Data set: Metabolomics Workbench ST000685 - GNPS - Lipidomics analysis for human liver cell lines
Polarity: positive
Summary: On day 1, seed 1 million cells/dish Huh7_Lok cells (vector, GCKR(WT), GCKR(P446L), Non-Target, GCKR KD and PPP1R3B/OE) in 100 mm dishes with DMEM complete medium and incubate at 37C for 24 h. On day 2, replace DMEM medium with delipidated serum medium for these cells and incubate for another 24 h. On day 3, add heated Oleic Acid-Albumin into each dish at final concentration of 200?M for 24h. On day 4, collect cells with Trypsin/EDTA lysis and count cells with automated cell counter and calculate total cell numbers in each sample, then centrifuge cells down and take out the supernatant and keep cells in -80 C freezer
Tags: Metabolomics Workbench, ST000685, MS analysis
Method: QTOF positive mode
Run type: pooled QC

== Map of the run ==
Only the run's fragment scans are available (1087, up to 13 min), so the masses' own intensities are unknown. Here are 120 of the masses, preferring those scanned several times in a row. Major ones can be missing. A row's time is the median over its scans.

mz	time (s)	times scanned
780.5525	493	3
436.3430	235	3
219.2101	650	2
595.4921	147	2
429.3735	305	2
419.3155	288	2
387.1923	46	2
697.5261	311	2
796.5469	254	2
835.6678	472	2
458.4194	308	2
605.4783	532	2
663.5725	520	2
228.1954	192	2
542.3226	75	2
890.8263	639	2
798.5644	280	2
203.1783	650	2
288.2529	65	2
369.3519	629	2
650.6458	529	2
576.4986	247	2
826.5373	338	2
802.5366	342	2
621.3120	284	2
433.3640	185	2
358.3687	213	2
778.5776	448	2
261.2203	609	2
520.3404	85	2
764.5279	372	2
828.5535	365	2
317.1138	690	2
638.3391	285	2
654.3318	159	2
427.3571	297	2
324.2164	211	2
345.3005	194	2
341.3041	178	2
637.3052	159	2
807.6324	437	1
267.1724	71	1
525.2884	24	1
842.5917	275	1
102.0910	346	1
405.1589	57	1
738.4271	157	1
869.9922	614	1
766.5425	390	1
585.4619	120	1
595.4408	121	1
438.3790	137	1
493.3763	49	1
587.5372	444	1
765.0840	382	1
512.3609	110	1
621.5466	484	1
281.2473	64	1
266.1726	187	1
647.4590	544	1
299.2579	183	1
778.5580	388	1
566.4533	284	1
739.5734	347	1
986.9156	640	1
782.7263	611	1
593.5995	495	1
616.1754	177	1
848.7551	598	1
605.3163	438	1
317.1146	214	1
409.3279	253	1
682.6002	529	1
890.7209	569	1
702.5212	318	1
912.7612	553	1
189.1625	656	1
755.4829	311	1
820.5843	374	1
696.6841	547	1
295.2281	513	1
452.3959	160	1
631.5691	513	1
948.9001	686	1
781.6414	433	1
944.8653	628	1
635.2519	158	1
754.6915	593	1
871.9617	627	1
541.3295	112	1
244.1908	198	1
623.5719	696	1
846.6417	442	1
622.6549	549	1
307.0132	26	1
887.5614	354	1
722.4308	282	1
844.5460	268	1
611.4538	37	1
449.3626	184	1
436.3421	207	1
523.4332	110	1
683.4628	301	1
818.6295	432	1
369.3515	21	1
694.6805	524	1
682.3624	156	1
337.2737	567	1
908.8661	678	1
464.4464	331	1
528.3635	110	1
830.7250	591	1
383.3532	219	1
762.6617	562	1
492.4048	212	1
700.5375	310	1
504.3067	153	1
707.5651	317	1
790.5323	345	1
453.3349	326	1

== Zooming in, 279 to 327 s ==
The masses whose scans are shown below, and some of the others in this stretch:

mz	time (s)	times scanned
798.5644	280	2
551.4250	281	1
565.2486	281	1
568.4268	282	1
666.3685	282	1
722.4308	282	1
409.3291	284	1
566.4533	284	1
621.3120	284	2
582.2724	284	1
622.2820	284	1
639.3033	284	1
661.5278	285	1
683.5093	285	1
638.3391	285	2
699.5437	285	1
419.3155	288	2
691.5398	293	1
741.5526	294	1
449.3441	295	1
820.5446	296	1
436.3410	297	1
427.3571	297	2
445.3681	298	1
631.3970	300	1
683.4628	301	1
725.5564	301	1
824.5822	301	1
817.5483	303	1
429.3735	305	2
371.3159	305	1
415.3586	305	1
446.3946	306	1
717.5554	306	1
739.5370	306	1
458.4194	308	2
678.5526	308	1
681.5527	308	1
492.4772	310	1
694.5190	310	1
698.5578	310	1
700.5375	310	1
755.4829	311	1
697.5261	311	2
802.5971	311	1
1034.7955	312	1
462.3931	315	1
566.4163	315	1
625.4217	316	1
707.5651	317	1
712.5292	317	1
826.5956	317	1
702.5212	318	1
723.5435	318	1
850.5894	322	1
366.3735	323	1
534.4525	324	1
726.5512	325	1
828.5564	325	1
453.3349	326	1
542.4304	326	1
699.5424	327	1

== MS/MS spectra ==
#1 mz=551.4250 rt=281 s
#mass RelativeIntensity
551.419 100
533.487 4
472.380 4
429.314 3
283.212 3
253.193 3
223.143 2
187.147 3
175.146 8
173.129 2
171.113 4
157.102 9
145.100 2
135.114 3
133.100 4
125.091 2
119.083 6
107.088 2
Unassigned.

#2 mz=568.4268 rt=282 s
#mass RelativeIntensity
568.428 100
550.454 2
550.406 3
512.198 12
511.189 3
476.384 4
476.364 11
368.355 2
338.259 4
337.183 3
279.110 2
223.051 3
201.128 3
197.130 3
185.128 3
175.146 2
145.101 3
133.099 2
Small ions: 145.101 C11H13+.

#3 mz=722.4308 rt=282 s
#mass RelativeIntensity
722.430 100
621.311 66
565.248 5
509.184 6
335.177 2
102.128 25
Small ions: 102.128 C6H16N+. Formula candidates: C35H64NO14+, score 0.15.

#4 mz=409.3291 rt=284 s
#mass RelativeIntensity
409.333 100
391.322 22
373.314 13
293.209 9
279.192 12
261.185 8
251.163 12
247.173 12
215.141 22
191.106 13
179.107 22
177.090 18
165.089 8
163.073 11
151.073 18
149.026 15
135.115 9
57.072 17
Not annotated.

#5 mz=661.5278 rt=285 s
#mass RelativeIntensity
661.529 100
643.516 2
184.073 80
C36H74N2O6P+; most likely C36H73N2O6P as [M+H]+. No structure assigned.
Assigned peaks:
- 184.073 C5H15NO4P+
- 661.529 C36H74N2O6P+ precursor

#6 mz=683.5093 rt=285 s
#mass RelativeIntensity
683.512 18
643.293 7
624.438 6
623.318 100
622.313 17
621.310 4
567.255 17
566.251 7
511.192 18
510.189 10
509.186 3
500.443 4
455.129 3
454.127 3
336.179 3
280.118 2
Comes out with scan 5, and the two masses fit one molecule, C36H73N2O6P, as [M+H]+ there and [M+Na]+ here. The ion is then C36H73N2NaO6P+.

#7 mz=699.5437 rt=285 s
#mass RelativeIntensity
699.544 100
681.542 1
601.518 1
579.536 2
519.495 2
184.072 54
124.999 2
Fragments are those of a sphingomyelin. Mass fits SM 34:3;O2, C39H75N2O6P, as [M+H]+. Only the total of carbons and double bonds is known.
Assigned peaks:
- 184.072 C5H15NO4P+
- 699.544 C39H76N2O6P+ precursor

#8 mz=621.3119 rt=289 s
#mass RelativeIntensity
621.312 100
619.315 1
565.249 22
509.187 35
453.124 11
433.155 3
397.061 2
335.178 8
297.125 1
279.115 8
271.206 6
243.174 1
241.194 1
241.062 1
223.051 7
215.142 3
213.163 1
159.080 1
C33H51O7P2+; most likely C33H50O7P2 as [M+H]+. No structure assigned. Class: Benzene and substituted derivatives.
Assigned peaks:
- 215.142 C15H19O+
- 223.051 C11H12O3P+
- 271.206 C19H27O+
- 397.061 C17H19O7P2+
- 433.155 C19H31O7P2+
- 453.124 C21H27O7P2+
- 509.187 C25H35O7P2+
- 565.249 C29H43O7P2+ (loss of C4H8)
- 621.312 C33H51O7P2+ precursor

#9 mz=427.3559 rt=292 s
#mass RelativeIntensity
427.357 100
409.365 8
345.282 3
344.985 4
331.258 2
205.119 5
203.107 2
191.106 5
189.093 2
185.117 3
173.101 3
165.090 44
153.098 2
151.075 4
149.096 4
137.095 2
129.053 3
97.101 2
C29H47O2+; most likely C29H46O2 as [M+H]+. No structure assigned. Class: Prenol lipids.
Possible structures for C29H46O2 [M+H]+ (probability):
- CC(C)=CCCC(C)=CCCC(C)CCCC1(C)CCc2c(C)c(O)c(C)c(C)c2O1: 0.34
- Cc1c(C)c2c(c(C)c1O)CCC(C)(CCCC(C)CC=CC(C)C=CCC(C)C)O2: 0.13
- C=CC(C(C)CCC=C(C)CCCC(C)C)C1(C)CCc2c(C)c(O)c(C)c(C)c2O1: 0.12
- other: 0.41
Assigned peaks:
- 97.101 C7H13+
- 149.096 C10H13O+
- 151.075 C9H11O2+
- 165.090 C10H13O2+
- 191.106 C12H15O2+
- 203.107 C13H15O2+
- 427.357 C29H47O2+ precursor

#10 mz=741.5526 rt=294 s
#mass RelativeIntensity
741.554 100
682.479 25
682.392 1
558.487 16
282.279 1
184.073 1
C39H79N2NaO7P+; most likely C39H79N2O7P as [M+Na]+. No structure assigned.
Assigned peaks:
- 682.479 C36H70NNaO7P+ (loss of C3H9N)
- 741.554 C39H79N2NaO7P+ precursor

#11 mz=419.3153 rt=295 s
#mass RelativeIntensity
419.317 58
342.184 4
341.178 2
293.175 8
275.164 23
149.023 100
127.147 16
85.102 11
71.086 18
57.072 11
Composition C26H43O4+; not identified further.
Assigned peaks:
- 71.086 C5H11+
- 85.102 C6H13+
- 127.147 C9H19+
- 149.023 C8H5O3+
- 275.164 C17H23O3+
- 293.175 C17H25O4+
- 419.317 C26H43O4+ precursor

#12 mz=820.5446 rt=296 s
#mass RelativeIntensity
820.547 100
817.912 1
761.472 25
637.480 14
C44H80NNaO9P+; most likely C44H80NO9P as [M+Na]+. No structure assigned. Class: Glycerophospholipids.
Assigned peaks:
- 761.472 C41H71NaO9P+ (loss of C3H9N)
- 820.547 C44H80NNaO9P+ precursor

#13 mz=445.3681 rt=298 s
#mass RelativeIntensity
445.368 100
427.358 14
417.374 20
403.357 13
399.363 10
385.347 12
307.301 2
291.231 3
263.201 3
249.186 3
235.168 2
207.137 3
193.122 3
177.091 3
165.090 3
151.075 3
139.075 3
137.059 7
Composition C29H49O3+; not identified further.
Assigned peaks:
- 137.059 C8H9O2+
- 139.075 C8H11O2+
- 151.075 C9H11O2+
- 165.090 C10H13O2+
- 177.091 C11H13O2+
- 193.122 C12H17O2+
- 207.137 C13H19O2+
- 235.168 C15H23O2+
- 249.186 C16H25O2+
- 263.201 C17H27O2+
- 291.231 C19H31O2+
- 307.301 C21H39O+
- 385.347 C27H45O+ (loss of C2H4O2)
- 399.363 C28H47O+ (loss of CH2O2)
- 403.357 C27H47O2+ (loss of C2H2O)
- 417.374 C28H49O2+ (loss of CO)
- 427.358 C29H47O2+ (loss of H2O)
- 445.368 C29H49O3+ precursor

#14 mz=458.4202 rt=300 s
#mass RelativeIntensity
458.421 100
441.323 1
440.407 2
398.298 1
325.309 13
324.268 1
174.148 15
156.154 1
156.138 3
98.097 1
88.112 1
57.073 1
C27H56NO4+; most likely C27H55NO4 as [M+H]+. No structure assigned.
Possible structures for C27H55NO4 [M+H]+ (probability):
- CCCCCCCCCCCCCCCCCC(=O)OC(C)CN(CC(C)O)CC(C)O (in silico): 0.10
- other: 0.90
Assigned peaks:
- 88.112 C5H14N+
- 98.097 C6H12N+
- 156.138 C9H18NO+
- 174.148 C9H20NO2+
- 325.309 C21H41O2+
- 440.407 C27H54NO3+ (loss of H2O)
- 458.421 C27H56NO4+ precursor

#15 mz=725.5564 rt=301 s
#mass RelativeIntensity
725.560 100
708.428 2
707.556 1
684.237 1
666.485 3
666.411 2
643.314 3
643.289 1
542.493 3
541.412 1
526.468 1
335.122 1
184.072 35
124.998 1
Lipid SM 36:4;O2 (C41H77N2O6P, [M+H]+); chains and positions are not fixed.
Assigned peaks:
- 184.072 C5H15NO4P+
- 542.493 C36H64NO2+
- 666.485 C38H69NO6P+ (loss of C3H9N)
- 725.560 C41H78N2O6P+ precursor

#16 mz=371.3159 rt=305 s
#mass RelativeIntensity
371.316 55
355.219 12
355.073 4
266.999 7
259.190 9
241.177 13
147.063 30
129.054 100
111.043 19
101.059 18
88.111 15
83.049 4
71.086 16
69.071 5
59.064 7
C22H43O4+; most likely C22H42O4 as [M+H]+. No structure assigned.
Assigned peaks:
- 69.071 C5H9+
- 71.086 C5H11+
- 101.059 C5H9O2+
- 111.043 C6H7O2+
- 129.054 C6H9O3+
- 259.190 C14H27O4+
- 371.316 C22H43O4+ precursor

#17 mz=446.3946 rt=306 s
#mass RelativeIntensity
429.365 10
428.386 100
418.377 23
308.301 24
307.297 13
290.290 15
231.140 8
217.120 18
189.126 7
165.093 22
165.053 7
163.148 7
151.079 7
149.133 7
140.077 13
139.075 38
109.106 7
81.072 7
Losses from the precursor: NH3 to 429.365. Small ions: 163.148 C12H19+, 149.133 C11H17+. Formula candidates: C24H52N3O4+, score 0.15.

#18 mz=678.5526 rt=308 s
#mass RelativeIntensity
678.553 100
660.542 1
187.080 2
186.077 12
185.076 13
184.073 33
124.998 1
Formula candidates: C36H77N3O6P+, score 0.29.

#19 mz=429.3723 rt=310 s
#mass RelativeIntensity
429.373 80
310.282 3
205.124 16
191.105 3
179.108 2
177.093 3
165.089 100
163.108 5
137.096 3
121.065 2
Composition C29H49O2+; not identified further. Class: Prenol lipids.
Assigned peaks:
- 165.089 C10H13O2+
- 429.373 C29H49O2+ precursor

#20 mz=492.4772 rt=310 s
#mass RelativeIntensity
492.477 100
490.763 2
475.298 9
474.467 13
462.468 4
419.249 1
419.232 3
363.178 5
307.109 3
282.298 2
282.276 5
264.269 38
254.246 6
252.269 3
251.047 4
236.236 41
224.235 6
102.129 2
The ion is best explained as C32H62NO2+.
Assigned peaks:
- 236.236 C16H30N+
- 252.269 C17H34N+
- 254.246 C16H32NO+
- 264.269 C18H34N+
- 462.468 C31H60NO+ (loss of CH2O)
- 474.467 C32H60NO+ (loss of H2O)
- 492.477 C32H62NO2+ precursor

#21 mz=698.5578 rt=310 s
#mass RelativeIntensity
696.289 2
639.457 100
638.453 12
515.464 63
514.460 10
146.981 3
Best ion formula, uncertain: C39H77N3O5P+. This ion alone may not settle the call.

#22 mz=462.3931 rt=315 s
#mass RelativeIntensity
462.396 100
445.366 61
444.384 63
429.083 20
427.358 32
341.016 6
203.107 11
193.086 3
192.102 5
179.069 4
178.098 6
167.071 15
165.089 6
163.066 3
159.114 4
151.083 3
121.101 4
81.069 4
Composition C29H52NO3+; not identified further.
Assigned peaks:
- 81.069 C6H9+
- 121.101 C9H13+
- 179.069 C10H11O3+
- 192.102 C11H14NO2+
- 193.086 C11H13O3+
- 203.107 C13H15O2+
- 427.358 C29H47O2+ (loss of H2O + NH3)
- 444.384 C29H50NO2+ (loss of H2O)
- 445.366 C29H49O3+ (loss of NH3)
- 462.396 C29H52NO3+ precursor

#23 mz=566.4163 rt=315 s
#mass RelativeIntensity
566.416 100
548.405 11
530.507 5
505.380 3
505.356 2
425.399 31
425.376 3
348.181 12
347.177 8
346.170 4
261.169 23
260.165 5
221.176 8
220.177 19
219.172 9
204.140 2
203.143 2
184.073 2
Formula only (level 4): ion C29H61NO7P+; adduct uncertain.
Assigned peaks:
- 184.073 C5H15NO4P+
- 203.143 C14H19O+
- 221.176 C14H23NO+•
- 260.165 C16H22NO2+
- 425.399 C27H53O3+
- 548.405 C29H59NO6P+ (loss of H2O)
- 566.416 C29H61NO7P+ precursor

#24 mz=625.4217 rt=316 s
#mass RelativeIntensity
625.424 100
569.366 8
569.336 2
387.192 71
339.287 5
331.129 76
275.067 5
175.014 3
Formula candidates: C37H57N2O6+, score 0.08.

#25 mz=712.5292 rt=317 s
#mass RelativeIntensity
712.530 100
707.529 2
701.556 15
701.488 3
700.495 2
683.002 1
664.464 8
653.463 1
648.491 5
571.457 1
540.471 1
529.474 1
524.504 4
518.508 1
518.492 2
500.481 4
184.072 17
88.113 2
ether phosphatidylcholine; PC O-32:4; C40H74NO7P; [M+H]+.
Assigned peaks:
- 88.113 C5H14N+
- 184.072 C5H15NO4P+
- 500.481 C34H62NO+
- 518.492 C34H64NO2+
- 524.504 C33H66NO3+
- 648.491 C35H71NO7P+ (loss of C5H4)
- 664.464 C38H67NO6P+
- 712.530 C40H75NO7P+ precursor

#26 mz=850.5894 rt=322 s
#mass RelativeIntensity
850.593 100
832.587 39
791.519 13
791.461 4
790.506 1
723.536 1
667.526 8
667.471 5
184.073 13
Likely the lipid PC 40:6;O (C48H84NO9P, [M+H]+).
Assigned peaks:
- 184.073 C5H15NO4P+
- 667.471 C38H68O7P+
- 791.519 C45H76O9P+ (loss of C3H9N)
- 832.587 C48H83NO8P+ (loss of H2O)
- 850.593 C48H85NO9P+ precursor

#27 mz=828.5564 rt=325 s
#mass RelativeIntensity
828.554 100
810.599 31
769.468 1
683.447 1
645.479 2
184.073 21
Lipid: PC 40:9 (C48H78NO8P, [M+H]+). Only the total of carbons and double bonds is known.
Assigned peaks:
- 184.073 C5H15NO4P+
- 828.554 C48H79NO8P+ precursor

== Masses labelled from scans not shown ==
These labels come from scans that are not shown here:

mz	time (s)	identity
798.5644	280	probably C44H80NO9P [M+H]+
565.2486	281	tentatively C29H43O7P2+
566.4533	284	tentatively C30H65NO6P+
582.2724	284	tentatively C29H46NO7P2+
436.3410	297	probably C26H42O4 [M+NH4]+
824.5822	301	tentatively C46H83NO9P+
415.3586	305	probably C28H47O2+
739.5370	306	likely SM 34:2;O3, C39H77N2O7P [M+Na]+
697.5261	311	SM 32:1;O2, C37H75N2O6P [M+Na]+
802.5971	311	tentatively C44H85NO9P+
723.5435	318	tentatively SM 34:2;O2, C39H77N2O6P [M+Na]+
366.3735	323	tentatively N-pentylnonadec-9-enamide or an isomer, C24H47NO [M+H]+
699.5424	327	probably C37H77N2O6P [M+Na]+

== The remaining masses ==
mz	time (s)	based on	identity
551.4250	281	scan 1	unlabelled
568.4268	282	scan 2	unlabelled
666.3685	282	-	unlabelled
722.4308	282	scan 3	unlabelled
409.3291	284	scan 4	unlabelled
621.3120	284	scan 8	probably C33H50O7P2 [M+H]+
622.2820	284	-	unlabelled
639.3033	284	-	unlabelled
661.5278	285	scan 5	probably C36H73N2O6P [M+H]+
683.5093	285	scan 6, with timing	probably [M+Na]+ of the molecule that gives 661.5278 (C36H73N2O6P)
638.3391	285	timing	probably [M+NH4]+ of the molecule that gives 621.3120 (C33H50O7P2)
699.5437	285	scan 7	SM 34:3;O2, C39H75N2O6P [M+H]+
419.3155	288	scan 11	C26H43O4+
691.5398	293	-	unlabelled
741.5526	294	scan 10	probably C39H79N2O7P [M+Na]+
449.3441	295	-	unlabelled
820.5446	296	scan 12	probably C44H80NO9P [M+Na]+
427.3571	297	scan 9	probably C29H46O2 [M+H]+
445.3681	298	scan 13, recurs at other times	C29H49O3+ (perhaps background, or a peak's tail)
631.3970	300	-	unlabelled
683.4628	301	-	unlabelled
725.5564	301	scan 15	SM 36:4;O2, C41H77N2O6P [M+H]+
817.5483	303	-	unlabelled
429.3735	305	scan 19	C29H49O2+
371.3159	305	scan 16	probably C22H42O4 [M+H]+
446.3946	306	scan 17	unlabelled
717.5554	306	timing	probably [M+H]+ of the molecule that gives 739.5370 (likely SM 34:2;O3)
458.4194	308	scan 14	probably C27H55NO4 [M+H]+
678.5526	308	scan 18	unlabelled
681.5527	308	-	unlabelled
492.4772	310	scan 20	C32H62NO2+
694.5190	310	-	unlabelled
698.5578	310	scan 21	tentatively C39H77N3O5P+
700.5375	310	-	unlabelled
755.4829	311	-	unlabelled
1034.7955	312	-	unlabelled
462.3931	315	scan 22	C29H52NO3+
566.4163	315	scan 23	C29H61NO7P+
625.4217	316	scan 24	unlabelled
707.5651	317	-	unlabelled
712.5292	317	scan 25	PC O-32:4, C40H74NO7P [M+H]+
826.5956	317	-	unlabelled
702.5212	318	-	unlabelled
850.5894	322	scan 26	likely PC 40:6;O, C48H84NO9P [M+H]+
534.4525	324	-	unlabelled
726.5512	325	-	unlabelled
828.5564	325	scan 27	PC 40:9, C48H78NO8P [M+H]+
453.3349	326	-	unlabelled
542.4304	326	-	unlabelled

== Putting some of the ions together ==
- At 284 s, 2 masses probably come from one molecule, C33H50O7P2: 621.3120 [M+H]+ and 638.3391 [M+NH4]+.
- At 285 s, 2 masses probably come from one molecule, C36H73N2O6P: 661.5278 [M+H]+ and 683.5093 [M+Na]+.
- At 306 s, 2 masses probably come from one molecule, likely SM 34:2;O3 (C39H77N2O7P): 739.5370 [M+Na]+ and 717.5554 [M+H]+.